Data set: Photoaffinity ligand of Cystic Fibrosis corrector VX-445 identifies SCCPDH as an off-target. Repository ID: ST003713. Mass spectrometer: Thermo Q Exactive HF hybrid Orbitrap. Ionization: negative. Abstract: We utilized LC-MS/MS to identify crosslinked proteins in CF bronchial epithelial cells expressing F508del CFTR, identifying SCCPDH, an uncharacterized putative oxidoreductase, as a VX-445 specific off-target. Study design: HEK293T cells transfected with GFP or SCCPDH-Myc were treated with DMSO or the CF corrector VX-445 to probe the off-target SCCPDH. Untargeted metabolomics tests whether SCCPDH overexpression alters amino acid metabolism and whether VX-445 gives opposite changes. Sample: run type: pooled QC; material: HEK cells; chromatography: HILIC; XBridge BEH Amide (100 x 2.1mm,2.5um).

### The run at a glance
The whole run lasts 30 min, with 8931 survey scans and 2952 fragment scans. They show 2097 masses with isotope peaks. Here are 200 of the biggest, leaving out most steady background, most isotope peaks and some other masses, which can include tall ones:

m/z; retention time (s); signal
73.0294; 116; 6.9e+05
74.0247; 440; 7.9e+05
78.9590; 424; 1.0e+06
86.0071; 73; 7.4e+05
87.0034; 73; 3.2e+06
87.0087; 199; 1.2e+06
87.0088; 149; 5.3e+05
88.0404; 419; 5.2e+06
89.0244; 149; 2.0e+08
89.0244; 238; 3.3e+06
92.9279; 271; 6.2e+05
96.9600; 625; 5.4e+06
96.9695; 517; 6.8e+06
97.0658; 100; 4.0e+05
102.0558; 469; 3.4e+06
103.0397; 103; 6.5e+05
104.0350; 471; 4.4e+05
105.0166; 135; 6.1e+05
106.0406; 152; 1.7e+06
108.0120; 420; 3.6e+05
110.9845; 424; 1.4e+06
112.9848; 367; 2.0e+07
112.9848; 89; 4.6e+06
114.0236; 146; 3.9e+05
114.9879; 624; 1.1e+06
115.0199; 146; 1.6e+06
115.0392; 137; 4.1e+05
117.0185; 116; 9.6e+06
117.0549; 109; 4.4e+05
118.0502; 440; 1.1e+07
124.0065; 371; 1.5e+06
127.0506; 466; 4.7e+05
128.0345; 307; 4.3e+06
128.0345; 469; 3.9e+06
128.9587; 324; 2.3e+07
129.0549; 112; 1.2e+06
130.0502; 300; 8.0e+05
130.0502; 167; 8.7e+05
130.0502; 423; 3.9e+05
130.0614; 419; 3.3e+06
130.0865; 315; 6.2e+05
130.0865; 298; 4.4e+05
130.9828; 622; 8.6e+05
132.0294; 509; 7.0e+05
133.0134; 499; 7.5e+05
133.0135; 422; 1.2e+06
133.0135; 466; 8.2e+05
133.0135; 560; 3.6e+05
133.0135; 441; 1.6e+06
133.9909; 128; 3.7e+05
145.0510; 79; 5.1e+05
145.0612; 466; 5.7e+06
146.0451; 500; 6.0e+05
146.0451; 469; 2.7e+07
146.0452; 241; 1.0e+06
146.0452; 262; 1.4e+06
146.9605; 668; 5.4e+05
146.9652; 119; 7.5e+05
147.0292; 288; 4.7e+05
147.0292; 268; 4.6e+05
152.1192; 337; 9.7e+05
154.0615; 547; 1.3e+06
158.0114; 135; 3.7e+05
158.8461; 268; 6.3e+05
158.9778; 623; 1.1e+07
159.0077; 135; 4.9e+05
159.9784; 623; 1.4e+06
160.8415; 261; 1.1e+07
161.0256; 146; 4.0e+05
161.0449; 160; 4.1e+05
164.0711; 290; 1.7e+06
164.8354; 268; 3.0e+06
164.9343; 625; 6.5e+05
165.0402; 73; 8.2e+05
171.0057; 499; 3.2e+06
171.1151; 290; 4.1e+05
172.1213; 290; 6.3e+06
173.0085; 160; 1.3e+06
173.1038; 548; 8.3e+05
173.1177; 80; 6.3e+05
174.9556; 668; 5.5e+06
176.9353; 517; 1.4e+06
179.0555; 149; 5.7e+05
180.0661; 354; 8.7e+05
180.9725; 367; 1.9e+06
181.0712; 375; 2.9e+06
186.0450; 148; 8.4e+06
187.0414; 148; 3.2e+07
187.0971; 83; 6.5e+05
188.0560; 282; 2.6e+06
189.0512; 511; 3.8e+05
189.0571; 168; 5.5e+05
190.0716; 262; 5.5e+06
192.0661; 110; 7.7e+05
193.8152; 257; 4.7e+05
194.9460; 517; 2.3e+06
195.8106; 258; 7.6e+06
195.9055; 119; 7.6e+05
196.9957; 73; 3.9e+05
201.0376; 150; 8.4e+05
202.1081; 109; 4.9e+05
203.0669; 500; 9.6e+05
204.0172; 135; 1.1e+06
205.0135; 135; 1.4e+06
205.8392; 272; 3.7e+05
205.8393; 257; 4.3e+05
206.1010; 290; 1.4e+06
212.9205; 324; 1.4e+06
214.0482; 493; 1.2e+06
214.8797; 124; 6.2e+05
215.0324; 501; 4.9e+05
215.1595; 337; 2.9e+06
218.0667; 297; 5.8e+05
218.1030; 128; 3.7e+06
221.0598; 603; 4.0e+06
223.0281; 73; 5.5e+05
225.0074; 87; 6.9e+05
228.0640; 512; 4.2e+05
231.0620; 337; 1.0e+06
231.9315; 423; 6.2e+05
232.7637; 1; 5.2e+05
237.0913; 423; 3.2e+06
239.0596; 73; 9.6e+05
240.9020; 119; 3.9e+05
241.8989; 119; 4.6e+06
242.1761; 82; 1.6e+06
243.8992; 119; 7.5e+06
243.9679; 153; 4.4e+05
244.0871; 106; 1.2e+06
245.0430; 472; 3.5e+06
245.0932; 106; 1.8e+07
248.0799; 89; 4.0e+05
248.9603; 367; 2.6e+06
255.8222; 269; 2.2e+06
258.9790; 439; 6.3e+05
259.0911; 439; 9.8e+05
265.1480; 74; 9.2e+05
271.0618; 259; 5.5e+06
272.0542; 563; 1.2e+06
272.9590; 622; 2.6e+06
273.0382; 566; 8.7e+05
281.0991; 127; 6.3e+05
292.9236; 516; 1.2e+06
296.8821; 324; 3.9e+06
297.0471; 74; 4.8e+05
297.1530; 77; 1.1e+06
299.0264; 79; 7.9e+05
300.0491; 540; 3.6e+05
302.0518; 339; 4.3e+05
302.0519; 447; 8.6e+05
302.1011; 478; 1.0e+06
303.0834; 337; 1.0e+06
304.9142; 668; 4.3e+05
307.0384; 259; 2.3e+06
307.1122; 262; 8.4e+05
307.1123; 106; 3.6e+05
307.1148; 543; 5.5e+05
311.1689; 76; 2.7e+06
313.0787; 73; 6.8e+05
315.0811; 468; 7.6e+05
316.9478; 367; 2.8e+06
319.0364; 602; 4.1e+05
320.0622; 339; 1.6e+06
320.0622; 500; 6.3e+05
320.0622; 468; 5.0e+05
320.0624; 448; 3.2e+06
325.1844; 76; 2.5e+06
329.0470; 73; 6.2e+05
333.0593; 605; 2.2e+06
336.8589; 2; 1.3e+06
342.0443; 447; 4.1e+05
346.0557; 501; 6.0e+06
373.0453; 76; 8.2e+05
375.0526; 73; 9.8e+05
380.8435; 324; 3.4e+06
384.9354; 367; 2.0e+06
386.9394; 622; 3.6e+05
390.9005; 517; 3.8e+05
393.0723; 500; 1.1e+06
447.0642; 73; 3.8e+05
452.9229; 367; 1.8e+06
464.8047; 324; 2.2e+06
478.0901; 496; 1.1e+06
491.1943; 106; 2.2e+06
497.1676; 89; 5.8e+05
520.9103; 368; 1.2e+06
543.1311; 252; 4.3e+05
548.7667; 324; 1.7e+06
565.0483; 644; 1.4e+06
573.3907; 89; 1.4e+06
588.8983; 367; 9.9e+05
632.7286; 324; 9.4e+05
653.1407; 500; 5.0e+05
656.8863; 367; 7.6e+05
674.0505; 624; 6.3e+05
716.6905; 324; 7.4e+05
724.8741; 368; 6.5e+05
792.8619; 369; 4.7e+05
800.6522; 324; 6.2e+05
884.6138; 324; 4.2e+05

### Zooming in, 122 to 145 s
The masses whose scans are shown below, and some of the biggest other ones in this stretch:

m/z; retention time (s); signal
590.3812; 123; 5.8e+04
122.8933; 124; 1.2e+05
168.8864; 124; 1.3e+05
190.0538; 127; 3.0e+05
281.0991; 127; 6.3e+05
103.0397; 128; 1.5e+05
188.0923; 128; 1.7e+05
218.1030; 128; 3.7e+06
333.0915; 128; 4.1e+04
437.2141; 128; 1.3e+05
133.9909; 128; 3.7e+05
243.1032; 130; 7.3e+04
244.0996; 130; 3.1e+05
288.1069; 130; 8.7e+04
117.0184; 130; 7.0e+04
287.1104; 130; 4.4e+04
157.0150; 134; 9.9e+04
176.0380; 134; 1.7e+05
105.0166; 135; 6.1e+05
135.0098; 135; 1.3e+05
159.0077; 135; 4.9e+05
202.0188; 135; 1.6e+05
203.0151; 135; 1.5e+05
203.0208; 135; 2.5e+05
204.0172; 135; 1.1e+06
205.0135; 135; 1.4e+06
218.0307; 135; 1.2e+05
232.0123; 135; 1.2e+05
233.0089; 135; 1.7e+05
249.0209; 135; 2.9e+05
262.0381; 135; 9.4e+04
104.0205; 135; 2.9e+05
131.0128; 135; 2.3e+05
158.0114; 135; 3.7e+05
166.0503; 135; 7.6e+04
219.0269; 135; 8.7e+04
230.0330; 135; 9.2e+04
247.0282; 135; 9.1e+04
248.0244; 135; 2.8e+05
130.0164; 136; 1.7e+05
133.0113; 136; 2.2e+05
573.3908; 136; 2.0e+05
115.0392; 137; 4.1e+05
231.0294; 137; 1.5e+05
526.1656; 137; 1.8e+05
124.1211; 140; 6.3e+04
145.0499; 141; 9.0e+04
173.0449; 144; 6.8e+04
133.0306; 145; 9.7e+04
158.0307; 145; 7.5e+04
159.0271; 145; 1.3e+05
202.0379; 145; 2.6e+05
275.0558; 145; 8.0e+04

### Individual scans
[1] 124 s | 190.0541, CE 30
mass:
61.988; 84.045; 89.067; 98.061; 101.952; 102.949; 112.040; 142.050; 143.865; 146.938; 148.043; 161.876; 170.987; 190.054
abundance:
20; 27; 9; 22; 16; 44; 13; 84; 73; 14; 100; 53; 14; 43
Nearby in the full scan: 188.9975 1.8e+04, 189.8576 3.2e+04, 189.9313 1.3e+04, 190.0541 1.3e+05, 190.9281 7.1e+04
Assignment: Composition C7H12NO3S-; not identified further. Class: Carboxylic acids and derivatives.

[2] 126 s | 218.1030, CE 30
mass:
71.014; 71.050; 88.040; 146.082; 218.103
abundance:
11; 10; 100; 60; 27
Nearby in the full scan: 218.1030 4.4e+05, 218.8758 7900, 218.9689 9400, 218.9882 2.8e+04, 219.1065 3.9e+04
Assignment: Assigned product ions: 146.082 C6H12NO3-, 88.040 C3H6NO2-. Level 2: pantothenic acid | C9H17NO5 | [M-H]- | CC(C)(CO)C(O)C(=O)NCCC(=O)O. (Organic oxygen compounds > Organooxygen compounds)

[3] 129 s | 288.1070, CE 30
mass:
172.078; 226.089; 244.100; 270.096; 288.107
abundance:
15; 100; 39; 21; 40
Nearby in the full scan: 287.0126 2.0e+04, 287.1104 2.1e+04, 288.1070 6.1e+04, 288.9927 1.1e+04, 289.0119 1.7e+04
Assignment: Mass differences fit H2O to 270.096. Formula candidates: C16H15FNO3-, score 0.16. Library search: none.

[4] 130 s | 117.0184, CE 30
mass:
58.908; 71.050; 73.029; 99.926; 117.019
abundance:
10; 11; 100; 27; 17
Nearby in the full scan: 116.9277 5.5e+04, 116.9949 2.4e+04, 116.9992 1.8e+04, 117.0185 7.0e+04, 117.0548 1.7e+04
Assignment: Ion C4H5O4-, likely [M-H]- of C4H6O4; structure open.
Ranked candidates for C4H6O4 [M-H]-: Succinic acid, O=C(O)CCC(=O)O 0.31 | Methylmalonic acid, CC(C(=O)O)C(=O)O 0.03 | other 0.66

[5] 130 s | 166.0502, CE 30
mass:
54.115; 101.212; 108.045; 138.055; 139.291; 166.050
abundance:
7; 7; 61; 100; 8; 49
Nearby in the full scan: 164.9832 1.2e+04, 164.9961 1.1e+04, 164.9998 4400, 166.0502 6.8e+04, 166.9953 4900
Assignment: Mass differences fit CO to 138.055. Ion C8H8NO3-, likely [M-H]- of C8H9NO3; structure open.
Ranked candidates for C8H9NO3 [M-H]-: Pyridoxal, Cc1ncc(CO)c(C=O)c1O 0.20 | other 0.80

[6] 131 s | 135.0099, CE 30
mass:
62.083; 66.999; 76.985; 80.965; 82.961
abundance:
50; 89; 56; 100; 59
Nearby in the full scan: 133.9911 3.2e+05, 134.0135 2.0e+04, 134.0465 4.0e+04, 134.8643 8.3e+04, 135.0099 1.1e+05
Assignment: Reads as inorganic or metal-containing ion. The spectrum may be mixed.

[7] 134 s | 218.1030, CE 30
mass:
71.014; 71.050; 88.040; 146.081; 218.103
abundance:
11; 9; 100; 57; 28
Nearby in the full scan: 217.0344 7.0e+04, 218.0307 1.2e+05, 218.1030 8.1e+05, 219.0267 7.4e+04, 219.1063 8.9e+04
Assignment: C9H17NO5, seen as [M-H]-. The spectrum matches pantothenic acid, CC(C)(CO)C(O)C(=O)NCCC(=O)O (MSI level 2). (Organic oxygen compounds > Organooxygen compounds)

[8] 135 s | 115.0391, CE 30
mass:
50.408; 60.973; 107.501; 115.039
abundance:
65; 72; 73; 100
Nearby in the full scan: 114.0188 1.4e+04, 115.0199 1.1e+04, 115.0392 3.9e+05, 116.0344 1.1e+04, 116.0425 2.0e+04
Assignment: Best ion formula, uncertain: C5H7O3-. This scan alone may not settle the call. Much of the strong signal is not assigned to this ion.

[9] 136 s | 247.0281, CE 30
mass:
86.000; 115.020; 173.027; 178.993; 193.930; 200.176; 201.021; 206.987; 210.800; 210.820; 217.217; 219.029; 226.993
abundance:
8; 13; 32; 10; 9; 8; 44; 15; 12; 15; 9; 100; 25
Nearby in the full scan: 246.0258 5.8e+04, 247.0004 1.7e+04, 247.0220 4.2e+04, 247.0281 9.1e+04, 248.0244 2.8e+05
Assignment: Mass differences fit CH2O2 to 201.021, C2H2O3 to 173.027. Best ion formula, uncertain: C12H7O6-.

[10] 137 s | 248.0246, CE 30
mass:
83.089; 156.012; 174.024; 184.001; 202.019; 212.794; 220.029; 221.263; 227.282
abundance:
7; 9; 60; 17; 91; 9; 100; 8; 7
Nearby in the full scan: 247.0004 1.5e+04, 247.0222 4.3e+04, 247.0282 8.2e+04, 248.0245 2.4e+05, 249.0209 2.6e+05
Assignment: Mass differences fit CO to 220.029, CH2O2 to 202.019, C2H2O3 to 174.024. Formula candidates: C8H10NO6S-, score 0.65. If C8H10NO6S-: assigned product ions: 220.029 C7H10NO5S-, 202.019 C7H8NO4S-, 174.024 C6H8NO3S-, 156.012 C6H6NO2S-. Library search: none.

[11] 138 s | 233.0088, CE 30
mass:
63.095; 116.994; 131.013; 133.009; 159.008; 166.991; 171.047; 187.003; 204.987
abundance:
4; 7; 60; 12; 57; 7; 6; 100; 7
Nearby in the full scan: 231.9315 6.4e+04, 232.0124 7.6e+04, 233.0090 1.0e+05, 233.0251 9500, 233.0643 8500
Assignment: Mass differences fit CH2O2 to 187.003, C2H2O3 to 159.008. Formula candidates: C6H6ClN4O4-, score 0.25. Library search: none.

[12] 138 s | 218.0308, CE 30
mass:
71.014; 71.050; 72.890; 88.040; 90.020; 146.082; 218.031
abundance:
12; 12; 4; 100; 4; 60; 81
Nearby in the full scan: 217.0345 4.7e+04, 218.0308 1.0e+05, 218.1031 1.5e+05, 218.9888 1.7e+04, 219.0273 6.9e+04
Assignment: No confident formula. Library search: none. The spectrum may be mixed.

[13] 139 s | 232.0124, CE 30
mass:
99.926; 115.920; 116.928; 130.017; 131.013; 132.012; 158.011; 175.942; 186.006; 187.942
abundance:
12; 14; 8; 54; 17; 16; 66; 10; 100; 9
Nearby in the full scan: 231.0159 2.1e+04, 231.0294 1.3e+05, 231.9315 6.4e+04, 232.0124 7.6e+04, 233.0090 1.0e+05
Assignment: Mass differences fit CH2O2 to 186.006, C2H2O3 to 158.011. Formula candidates: C7H7ClN3O4-, score 0.27. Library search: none. The spectrum may be mixed.

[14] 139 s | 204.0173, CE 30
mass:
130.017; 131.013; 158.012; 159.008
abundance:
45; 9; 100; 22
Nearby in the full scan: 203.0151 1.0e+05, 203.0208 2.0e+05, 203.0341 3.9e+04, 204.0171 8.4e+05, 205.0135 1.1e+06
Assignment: Reads as metal adduct ion.

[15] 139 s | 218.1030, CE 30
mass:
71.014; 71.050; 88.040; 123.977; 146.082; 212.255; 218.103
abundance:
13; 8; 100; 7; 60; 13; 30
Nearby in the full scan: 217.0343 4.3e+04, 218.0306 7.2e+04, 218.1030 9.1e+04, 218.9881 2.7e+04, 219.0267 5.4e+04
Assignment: C9H17NO5, seen as [M-H]-; assigned to pantothenic acid, CC(C)(CO)C(O)C(=O)NCCC(=O)O. Class: Organooxygen compounds.
Ranked candidates for C9H17NO5 [M-H]-: pantothenic acid, CC(C)(CO)C(O)C(=O)NCCC(=O)O 0.97 | other 0.03

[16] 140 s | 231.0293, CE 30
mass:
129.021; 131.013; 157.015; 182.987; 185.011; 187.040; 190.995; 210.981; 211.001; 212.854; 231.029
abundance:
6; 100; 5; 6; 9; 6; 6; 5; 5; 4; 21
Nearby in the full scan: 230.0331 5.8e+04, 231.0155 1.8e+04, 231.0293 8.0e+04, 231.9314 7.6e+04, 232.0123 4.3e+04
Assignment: Best ion formula, uncertain: C12H7O5-.

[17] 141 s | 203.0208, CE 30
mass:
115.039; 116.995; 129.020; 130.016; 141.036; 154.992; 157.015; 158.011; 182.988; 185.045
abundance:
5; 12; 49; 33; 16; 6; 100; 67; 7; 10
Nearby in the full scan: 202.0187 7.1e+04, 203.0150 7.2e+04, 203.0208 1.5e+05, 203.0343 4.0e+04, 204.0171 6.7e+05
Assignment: Mass differences fit CH2O2 to 157.015, C2H2O3 to 129.020. No confident formula. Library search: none.

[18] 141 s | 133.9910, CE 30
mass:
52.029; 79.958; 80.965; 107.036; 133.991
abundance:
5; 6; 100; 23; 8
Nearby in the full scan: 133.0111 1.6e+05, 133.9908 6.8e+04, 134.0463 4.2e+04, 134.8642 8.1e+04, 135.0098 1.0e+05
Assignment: Likely 2-cyanoethanesulfonic acid, N#CCCS(=O)(=O)O (C3H5NO3S, [M-H]-). Class: Organic sulfonic acids and derivatives.
Ranked candidates for C3H5NO3S [M-H]-: 2-cyanoethanesulfonic acid, N#CCCS(=O)(=O)O 0.78 | other 0.22

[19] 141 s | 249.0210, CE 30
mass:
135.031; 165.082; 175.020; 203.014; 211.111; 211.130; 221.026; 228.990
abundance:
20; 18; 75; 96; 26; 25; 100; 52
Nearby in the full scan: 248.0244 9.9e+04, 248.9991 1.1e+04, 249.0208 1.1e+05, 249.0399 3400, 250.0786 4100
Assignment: Likely calcium adduct ion: CaC8H14O4Cl-.

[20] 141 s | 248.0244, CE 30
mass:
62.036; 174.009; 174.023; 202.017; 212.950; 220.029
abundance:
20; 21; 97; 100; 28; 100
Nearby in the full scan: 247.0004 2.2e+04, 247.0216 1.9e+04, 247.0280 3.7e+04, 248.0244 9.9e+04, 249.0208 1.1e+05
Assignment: Mass differences fit CO to 220.029, CH2O2 to 202.017, C2H2O3 to 174.023. Formula candidates: C8H10NO6S-, score 0.67. If C8H10NO6S-: assigned product ions: 220.029 C7H10NO5S-, 202.017 C7H8NO4S-. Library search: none.

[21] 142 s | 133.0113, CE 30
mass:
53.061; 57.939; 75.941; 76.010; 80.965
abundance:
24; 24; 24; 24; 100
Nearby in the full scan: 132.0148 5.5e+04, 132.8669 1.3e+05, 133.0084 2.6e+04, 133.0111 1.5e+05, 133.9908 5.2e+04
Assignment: Reads as inorganic or metal-containing ion. The spectrum may be mixed.

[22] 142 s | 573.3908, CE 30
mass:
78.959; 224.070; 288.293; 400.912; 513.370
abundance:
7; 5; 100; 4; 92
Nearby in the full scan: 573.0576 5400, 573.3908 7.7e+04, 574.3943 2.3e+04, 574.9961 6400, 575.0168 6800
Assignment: Mass differences fit C2H4O2 to 513.370. Formula candidates: C31H58O7P-, score 0.65. The first would be C31H59O7P as [M-H]-. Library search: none.

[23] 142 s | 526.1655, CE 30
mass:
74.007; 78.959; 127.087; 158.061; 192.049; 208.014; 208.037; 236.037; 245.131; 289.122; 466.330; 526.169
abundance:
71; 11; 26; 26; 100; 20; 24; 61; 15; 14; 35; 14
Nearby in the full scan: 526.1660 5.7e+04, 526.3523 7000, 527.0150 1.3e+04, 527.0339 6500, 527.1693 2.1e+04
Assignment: Ion C26H28N3O7S-, likely [M-H]- of C26H29N3O7S; structure open.
Ranked candidates for C26H29N3O7S [M-H]-: CC1(C)SC(C(NC(=O)Cc2ccccc2)C(=O)O)N(C(=O)CNC(=O)Cc2ccccc2)C1C(=O)O 0.27 | other 0.73

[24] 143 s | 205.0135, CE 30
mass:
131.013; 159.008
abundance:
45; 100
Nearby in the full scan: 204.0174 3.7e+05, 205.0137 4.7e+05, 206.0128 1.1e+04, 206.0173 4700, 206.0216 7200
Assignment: Mass differences fit CH2O2 to 159.008, C2H2O3 to 131.013. Formula candidates: C4H6N4O4P-, score 0.41. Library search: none.

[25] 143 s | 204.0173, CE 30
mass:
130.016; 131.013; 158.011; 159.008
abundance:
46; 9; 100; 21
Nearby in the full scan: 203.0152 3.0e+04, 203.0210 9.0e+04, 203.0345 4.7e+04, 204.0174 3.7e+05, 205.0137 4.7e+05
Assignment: Reads as metal adduct ion.

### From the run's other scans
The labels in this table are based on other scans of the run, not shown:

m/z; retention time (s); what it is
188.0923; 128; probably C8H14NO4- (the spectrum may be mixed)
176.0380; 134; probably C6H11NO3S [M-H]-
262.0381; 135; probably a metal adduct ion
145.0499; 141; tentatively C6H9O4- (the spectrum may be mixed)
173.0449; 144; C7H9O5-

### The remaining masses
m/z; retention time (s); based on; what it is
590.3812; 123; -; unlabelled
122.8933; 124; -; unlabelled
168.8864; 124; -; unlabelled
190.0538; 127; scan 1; C7H12NO3S-
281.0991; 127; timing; probably [M+NO3]- of the molecule that gives 218.1030 (putatively pantothenic acid)
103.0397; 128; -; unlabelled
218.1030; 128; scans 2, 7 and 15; putatively pantothenic acid, C9H17NO5 [M-H]-
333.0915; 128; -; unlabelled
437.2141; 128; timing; probably [2M-H]- of the molecule that gives 218.1030 (putatively pantothenic acid)
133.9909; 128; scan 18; likely 2-cyanoethanesulfonic acid, C3H5NO3S [M-H]-
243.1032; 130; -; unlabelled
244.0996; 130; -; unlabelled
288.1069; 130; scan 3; unlabelled
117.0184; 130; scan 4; probably C4H6O4 [M-H]-
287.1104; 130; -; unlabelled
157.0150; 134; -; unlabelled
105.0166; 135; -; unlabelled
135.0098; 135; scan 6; probably an inorganic or metal-containing ion
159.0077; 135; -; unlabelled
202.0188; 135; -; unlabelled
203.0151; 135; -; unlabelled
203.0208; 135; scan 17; unlabelled
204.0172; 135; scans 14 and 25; probably a metal adduct ion
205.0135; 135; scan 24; unlabelled
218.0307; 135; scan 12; unlabelled
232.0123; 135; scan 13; unlabelled
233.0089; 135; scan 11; unlabelled
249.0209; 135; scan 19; probably a calcium adduct ion
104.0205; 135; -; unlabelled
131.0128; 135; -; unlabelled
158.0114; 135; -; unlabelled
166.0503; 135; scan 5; probably C8H9NO3 [M-H]-
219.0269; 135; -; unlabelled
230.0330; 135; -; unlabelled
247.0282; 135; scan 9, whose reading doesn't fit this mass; unlabelled
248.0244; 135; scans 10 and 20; unlabelled
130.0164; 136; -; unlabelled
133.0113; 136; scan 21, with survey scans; probably an isotope peak of 131.0128
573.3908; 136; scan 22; unlabelled
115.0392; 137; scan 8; tentatively C5H7O3- (the spectrum may be mixed)
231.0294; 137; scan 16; tentatively C12H7O5-
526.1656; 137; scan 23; probably C26H29N3O7S [M-H]-
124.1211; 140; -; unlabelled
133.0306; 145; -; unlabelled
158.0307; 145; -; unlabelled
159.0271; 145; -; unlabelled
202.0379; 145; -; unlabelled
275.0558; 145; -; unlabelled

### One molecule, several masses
- At 128 s, 3 masses probably come from one molecule, putatively pantothenic acid (C9H17NO5): 218.1030 [M-H]-, 281.0991 [M+NO3]- and 437.2141 [2M-H]-.